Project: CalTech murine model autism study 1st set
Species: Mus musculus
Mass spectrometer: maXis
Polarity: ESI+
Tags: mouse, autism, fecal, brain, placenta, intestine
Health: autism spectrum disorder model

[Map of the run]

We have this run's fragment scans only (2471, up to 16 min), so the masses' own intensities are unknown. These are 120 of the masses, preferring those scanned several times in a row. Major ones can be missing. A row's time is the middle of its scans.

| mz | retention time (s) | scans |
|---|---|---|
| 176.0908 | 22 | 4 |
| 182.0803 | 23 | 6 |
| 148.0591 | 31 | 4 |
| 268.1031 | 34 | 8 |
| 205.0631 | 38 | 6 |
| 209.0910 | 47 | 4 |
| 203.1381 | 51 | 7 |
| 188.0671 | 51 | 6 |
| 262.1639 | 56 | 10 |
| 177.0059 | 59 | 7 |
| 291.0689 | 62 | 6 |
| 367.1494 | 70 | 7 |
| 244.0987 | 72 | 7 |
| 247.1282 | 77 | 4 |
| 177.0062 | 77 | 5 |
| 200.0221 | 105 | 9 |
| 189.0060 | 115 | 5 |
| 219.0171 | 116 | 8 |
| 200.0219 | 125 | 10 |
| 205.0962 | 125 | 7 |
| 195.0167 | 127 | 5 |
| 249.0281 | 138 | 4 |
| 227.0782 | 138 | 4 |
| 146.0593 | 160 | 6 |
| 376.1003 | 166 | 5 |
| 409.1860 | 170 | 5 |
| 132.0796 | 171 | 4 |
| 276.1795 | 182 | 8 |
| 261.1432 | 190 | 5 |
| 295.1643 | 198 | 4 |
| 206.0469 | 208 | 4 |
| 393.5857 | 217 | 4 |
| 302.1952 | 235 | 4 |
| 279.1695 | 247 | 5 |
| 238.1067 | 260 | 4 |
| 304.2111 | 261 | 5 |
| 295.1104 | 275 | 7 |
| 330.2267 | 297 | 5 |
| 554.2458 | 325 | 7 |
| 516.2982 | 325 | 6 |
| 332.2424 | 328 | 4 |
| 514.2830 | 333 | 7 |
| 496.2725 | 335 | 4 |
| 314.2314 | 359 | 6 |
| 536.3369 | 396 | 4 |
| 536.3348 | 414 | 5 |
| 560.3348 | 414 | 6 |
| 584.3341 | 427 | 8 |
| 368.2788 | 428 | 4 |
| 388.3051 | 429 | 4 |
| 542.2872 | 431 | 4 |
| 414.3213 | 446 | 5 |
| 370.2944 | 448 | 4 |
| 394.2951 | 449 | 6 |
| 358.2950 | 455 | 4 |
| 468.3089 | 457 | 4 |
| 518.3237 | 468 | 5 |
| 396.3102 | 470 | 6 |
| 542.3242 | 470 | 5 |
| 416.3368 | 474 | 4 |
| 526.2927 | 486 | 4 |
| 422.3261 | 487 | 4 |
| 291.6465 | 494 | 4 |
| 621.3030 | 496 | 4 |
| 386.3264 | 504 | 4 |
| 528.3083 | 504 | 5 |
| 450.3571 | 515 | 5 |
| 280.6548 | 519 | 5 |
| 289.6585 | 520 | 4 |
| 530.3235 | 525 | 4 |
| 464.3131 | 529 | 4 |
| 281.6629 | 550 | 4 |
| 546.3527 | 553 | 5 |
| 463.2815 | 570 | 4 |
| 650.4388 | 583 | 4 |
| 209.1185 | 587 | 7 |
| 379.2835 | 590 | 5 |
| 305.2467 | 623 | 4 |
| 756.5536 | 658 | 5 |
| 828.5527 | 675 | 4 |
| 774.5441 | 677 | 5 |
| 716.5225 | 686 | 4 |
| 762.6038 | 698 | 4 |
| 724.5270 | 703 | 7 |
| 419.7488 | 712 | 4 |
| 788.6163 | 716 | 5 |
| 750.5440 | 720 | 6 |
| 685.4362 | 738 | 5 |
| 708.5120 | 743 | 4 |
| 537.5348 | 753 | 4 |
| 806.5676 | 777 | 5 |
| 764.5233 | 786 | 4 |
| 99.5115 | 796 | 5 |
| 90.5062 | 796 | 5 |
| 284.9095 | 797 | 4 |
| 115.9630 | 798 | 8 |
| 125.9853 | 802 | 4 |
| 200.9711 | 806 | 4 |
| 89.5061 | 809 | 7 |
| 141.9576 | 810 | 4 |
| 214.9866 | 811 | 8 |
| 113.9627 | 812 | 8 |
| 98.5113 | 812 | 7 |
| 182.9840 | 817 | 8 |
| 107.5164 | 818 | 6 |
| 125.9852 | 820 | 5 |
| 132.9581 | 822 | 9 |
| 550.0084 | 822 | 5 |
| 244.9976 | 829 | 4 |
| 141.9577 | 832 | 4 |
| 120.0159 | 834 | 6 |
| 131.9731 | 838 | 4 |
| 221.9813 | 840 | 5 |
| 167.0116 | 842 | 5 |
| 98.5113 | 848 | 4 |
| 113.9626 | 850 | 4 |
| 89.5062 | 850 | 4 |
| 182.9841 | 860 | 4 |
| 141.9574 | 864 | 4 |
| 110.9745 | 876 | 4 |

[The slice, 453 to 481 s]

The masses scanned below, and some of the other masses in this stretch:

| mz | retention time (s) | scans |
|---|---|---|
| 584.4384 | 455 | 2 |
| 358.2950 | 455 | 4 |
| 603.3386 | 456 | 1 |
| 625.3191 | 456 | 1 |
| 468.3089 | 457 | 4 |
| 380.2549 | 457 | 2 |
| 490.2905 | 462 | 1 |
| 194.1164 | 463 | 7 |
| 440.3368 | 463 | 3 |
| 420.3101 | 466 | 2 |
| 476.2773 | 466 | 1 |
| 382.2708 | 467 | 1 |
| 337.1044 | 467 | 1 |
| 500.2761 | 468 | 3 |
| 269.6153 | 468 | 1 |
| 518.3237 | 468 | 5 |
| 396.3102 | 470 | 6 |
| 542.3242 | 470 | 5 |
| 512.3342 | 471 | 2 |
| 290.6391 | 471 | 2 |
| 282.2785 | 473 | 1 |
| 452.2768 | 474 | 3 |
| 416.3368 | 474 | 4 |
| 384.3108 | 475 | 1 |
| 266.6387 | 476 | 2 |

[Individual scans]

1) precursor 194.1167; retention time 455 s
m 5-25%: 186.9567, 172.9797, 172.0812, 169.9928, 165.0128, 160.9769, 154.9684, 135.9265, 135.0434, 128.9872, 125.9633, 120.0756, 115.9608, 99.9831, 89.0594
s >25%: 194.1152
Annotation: Tentative composition C11H16NO2+.

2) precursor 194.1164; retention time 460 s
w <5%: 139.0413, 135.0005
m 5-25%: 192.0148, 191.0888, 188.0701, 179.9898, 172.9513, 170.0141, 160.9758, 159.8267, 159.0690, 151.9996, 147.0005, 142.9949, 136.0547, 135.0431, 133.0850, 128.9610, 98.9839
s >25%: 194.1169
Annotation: Tentative composition C11H16NO2+. This scan alone may not settle the call.

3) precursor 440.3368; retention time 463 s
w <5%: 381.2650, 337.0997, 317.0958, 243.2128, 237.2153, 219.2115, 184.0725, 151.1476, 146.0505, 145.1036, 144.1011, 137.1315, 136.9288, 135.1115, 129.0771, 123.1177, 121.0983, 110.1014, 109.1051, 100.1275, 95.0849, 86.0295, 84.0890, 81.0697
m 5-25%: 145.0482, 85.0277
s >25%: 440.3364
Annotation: acylcarnitine; CAR 18:2;O; C25H45NO5; [M+H]+.
Peak formulas, by exact mass:
  81.0697 C6H9+
  85.0277 C4H5O2+
  95.0849 C7H11+
  137.1315 C10H17+
  144.1011 C7H14NO2+
  145.0482 C6H9O4+
  440.3364 precursor

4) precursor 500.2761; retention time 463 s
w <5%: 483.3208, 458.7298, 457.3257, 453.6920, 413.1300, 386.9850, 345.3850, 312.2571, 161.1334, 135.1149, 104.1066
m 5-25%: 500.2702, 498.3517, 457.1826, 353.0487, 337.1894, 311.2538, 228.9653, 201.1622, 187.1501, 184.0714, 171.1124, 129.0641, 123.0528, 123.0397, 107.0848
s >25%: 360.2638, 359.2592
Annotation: Tentative composition C25H43NO7P+.

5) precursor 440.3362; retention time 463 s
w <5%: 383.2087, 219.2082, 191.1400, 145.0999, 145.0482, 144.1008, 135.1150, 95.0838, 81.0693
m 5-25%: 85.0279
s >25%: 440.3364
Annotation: Level 3: CAR 18:2;O | C25H45NO5 | [M+H]+.
Peak formulas, by exact mass:
  81.0693 C6H9+
  85.0279 C4H5O2+
  95.0838 C7H11+
  135.1150 C10H15+
  144.1008 C7H14NO2+
  145.0482 C6H9O4+
  145.0999 C11H13+
  219.2082 C16H27+
  440.3364 precursor

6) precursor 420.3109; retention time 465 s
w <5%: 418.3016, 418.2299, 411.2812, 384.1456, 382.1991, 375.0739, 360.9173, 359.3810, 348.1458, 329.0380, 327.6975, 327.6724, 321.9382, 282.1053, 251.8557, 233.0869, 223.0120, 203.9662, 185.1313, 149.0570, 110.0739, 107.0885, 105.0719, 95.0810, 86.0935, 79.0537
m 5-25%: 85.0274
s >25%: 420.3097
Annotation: Tentative composition C25H42NO4+.

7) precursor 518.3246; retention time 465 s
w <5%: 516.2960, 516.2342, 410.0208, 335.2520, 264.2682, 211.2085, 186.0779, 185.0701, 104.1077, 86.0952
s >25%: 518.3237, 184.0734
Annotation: Fragments are those of a lysophosphatidylcholine. Mass fits LPC 18:3, C26H48NO7P, as [M+H]+.

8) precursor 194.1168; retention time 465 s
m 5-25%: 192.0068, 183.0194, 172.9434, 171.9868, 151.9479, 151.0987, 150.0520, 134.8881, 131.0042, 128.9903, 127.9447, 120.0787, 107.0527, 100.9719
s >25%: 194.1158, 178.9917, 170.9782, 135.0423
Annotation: Likely formula C11H15NO2 ([M+H]+, ion C11H16NO2+).

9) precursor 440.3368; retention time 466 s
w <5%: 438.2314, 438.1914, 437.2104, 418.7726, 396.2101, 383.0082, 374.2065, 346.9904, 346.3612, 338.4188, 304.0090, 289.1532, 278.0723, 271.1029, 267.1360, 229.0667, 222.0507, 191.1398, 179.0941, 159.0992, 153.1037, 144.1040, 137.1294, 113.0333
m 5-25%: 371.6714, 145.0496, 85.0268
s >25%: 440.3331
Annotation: Tentative composition C25H46NO5+.

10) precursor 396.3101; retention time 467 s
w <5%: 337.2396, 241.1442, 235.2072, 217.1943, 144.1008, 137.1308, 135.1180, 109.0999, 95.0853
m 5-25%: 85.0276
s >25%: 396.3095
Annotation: Ion formula C23H42NO4+; adduct and structure open. Estimated probability 1.00. Class: Fatty Acyls.
Peak formulas, by exact mass:
  85.0276 C4H5O2+
  95.0853 C7H11+
  109.0999 C8H13+
  137.1308 C10H17+
  144.1008 C7H14NO2+
  217.1943 C16H25+
  396.3095 precursor

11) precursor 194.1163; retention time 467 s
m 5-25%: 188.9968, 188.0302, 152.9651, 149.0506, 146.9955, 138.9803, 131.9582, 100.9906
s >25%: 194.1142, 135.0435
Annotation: Tentative formulas, best first: C11H16NO2+ 0.11.

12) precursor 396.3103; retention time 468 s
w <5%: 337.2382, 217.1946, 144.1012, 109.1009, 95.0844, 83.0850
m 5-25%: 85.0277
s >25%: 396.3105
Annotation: Lipid: CAR 16:2 (C23H41NO4, [M+H]+). The chain is known only by its carbons and double bonds.
Peak formulas, by exact mass:
  83.0850 C6H11+
  85.0277 C4H5O2+
  109.1009 C8H13+
  144.1012 C7H14NO2+
  217.1946 C16H25+
  396.3105 precursor

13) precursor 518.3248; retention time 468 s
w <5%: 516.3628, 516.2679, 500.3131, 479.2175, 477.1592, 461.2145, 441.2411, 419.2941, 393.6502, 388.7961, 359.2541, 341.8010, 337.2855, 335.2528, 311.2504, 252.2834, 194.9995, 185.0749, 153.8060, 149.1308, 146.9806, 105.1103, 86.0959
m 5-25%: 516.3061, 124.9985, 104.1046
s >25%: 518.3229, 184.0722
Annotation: Likely formula C26H48NO7P ([M+H]+, ion C26H49NO7P+). Estimated probability 0.91. Class: Glycerophospholipids.
Peak formulas, by exact mass:
  86.0959 C5H12N+
  124.9985 C2H6O4P+
  184.0722 C5H15NO4P+
  500.3131 C26H47NO6P+
  518.3229 precursor

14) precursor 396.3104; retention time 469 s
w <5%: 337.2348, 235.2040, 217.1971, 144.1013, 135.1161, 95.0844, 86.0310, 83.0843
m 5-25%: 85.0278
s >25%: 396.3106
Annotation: acylcarnitine; CAR 16:2; C23H41NO4; [M+H]+. The chain is known only by its carbons and double bonds.
Peak formulas, by exact mass:
  83.0843 C6H11+
  85.0278 C4H5O2+
  95.0844 C7H11+
  135.1161 C10H15+
  144.1013 C7H14NO2+
  235.2040 C16H27O+
  337.2348 C20H33O4+
  396.3106 precursor

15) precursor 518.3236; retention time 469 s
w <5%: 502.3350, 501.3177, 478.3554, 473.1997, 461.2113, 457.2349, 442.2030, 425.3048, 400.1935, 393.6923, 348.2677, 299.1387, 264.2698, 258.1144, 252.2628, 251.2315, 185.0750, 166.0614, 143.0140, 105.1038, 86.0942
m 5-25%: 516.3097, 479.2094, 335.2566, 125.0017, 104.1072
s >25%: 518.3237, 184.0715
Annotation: lysophosphatidylcholine; LPC 18:3; C26H48NO7P; [M+H]+.
Peak formulas, by exact mass:
  104.1072 C5H14NO+
  184.0715 C5H15NO4P+
  335.2566 C21H35O3+
  348.2677 C25H34N+
  518.3237 precursor

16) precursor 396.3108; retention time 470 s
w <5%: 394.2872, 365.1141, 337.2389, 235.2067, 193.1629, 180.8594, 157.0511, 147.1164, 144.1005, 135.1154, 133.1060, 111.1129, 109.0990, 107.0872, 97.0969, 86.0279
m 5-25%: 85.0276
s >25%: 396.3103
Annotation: Ion formula C23H42NO4+; adduct and structure open. This scan alone may not settle the call. Estimated probability 0.95.
Peak formulas, by exact mass:
  85.0276 C4H5O2+
  135.1154 C10H15+
  144.1005 C7H14NO2+
  147.1164 C11H15+
  396.3103 precursor

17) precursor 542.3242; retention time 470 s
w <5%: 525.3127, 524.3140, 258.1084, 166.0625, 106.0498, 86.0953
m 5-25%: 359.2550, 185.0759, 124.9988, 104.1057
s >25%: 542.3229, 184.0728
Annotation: [M+H]+ of LPC 20:5, C28H48NO7P (rule-based lipid annotation). The chain is known only by its carbons and double bonds.
Peak formulas, by exact mass:
  86.0953 C5H12N+
  104.1057 C5H14NO+
  124.9988 C2H6O4P+
  184.0728 C5H15NO4P+
  258.1084 C8H21NO6P+
  359.2550 C23H35O3+
  542.3229 precursor

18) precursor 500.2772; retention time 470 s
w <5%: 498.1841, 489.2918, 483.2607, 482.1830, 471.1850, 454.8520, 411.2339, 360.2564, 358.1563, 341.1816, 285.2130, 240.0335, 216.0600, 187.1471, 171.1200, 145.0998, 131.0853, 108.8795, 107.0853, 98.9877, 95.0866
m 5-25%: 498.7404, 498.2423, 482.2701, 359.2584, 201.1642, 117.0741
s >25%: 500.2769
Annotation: Level 3: LPE 20:5 | C25H42NO7P | [M+H]+. The chain is known only by its carbons and double bonds.
Peak formulas, by exact mass:
  107.0853 C8H11+
  131.0853 C10H11+
  145.0998 C11H13+
  187.1471 C14H19+
  216.0600 C5H15NO6P+
  500.2769 precursor

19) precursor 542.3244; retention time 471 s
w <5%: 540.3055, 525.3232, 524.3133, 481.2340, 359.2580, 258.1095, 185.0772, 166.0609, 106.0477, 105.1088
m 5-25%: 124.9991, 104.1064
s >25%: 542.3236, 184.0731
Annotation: lysophosphatidylcholine; LPC 20:5; C28H48NO7P; [M+H]+.
Peak formulas, by exact mass:
  104.1064 C5H14NO+
  124.9991 C2H6O4P+
  524.3133 C28H47NO6P+
  542.3236 precursor

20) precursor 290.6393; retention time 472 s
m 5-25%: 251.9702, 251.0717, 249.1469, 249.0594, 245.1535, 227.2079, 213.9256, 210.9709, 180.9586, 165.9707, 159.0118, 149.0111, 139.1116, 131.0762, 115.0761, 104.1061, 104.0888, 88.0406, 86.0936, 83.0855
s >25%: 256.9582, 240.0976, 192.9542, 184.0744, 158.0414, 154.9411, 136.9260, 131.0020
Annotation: By mass alone: 83.0855 C6H11+.

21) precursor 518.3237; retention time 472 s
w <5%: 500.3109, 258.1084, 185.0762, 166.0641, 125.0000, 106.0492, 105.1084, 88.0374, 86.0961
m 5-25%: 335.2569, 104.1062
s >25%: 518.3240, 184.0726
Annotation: Level 3: LPC 18:3 | C26H48NO7P | [M+H]+.
Peak formulas, by exact mass:
  86.0961 C5H12N+
  104.1062 C5H14NO+
  125.0000 C2H6O4P+
  166.0641 C12H8N+
  184.0726 C5H15NO4P+
  335.2569 C21H35O3+
  500.3109 C26H47NO6P+
  518.3240 precursor

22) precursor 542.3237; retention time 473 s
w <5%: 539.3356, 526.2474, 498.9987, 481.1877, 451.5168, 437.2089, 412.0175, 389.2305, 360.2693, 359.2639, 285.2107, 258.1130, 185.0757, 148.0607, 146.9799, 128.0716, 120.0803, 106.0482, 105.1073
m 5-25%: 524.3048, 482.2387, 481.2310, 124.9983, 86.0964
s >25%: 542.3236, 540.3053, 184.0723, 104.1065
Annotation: Likely the lipid LPC 20:5 (C28H48NO7P, [M+H]+). Estimated probability 0.77.
Peak formulas, by exact mass:
  86.0964 C5H12N+
  104.1065 C5H14NO+
  124.9983 C2H6O4P+
  184.0723 C5H15NO4P+
  542.3236 precursor

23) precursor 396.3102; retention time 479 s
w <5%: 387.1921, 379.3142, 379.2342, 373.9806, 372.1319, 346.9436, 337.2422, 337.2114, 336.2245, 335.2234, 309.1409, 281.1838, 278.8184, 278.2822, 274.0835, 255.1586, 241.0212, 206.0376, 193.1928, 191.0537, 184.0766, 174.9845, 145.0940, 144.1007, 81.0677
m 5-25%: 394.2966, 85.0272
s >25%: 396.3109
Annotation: Ion formula C23H42NO4+; adduct and structure open.

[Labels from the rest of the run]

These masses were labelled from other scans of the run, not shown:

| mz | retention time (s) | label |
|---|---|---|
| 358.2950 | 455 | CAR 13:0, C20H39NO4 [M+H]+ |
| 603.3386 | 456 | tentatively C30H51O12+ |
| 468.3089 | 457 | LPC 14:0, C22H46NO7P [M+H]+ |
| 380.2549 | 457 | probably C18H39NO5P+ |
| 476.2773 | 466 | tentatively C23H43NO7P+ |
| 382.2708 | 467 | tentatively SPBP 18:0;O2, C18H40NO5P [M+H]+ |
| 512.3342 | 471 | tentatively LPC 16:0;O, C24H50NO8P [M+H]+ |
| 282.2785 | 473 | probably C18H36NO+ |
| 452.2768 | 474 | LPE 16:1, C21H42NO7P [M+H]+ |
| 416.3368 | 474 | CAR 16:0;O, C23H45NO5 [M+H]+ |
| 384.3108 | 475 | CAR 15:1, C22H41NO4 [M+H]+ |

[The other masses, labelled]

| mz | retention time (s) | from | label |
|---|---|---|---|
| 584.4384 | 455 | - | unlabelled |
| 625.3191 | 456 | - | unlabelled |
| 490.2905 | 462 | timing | probably [M+Na]+ of the molecule that gives 468.3089 (LPC 14:0) |
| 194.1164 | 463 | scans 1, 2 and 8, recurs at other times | probably C11H15NO2 [M+H]+ (perhaps background, or a peak's tail) |
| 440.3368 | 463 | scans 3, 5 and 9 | CAR 18:2;O, C25H45NO5 [M+H]+ |
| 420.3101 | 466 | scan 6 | tentatively C25H42NO4+ |
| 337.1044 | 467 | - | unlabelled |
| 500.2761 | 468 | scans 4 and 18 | LPE 20:5, C25H42NO7P [M+H]+ |
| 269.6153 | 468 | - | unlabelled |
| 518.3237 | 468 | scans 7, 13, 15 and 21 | LPC 18:3, C26H48NO7P [M+H]+ |
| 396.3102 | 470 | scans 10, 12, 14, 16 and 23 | CAR 16:2, C23H41NO4 [M+H]+ |
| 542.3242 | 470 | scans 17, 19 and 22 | LPC 20:5, C28H48NO7P [M+H]+ |
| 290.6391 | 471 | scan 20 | unlabelled |
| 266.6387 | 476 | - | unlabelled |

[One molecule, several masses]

- At 457 s, 2 masses probably come from one molecule, LPC 14:0 (C22H46NO7P): 468.3089 [M+H]+ and 490.2905 [M+Na]+.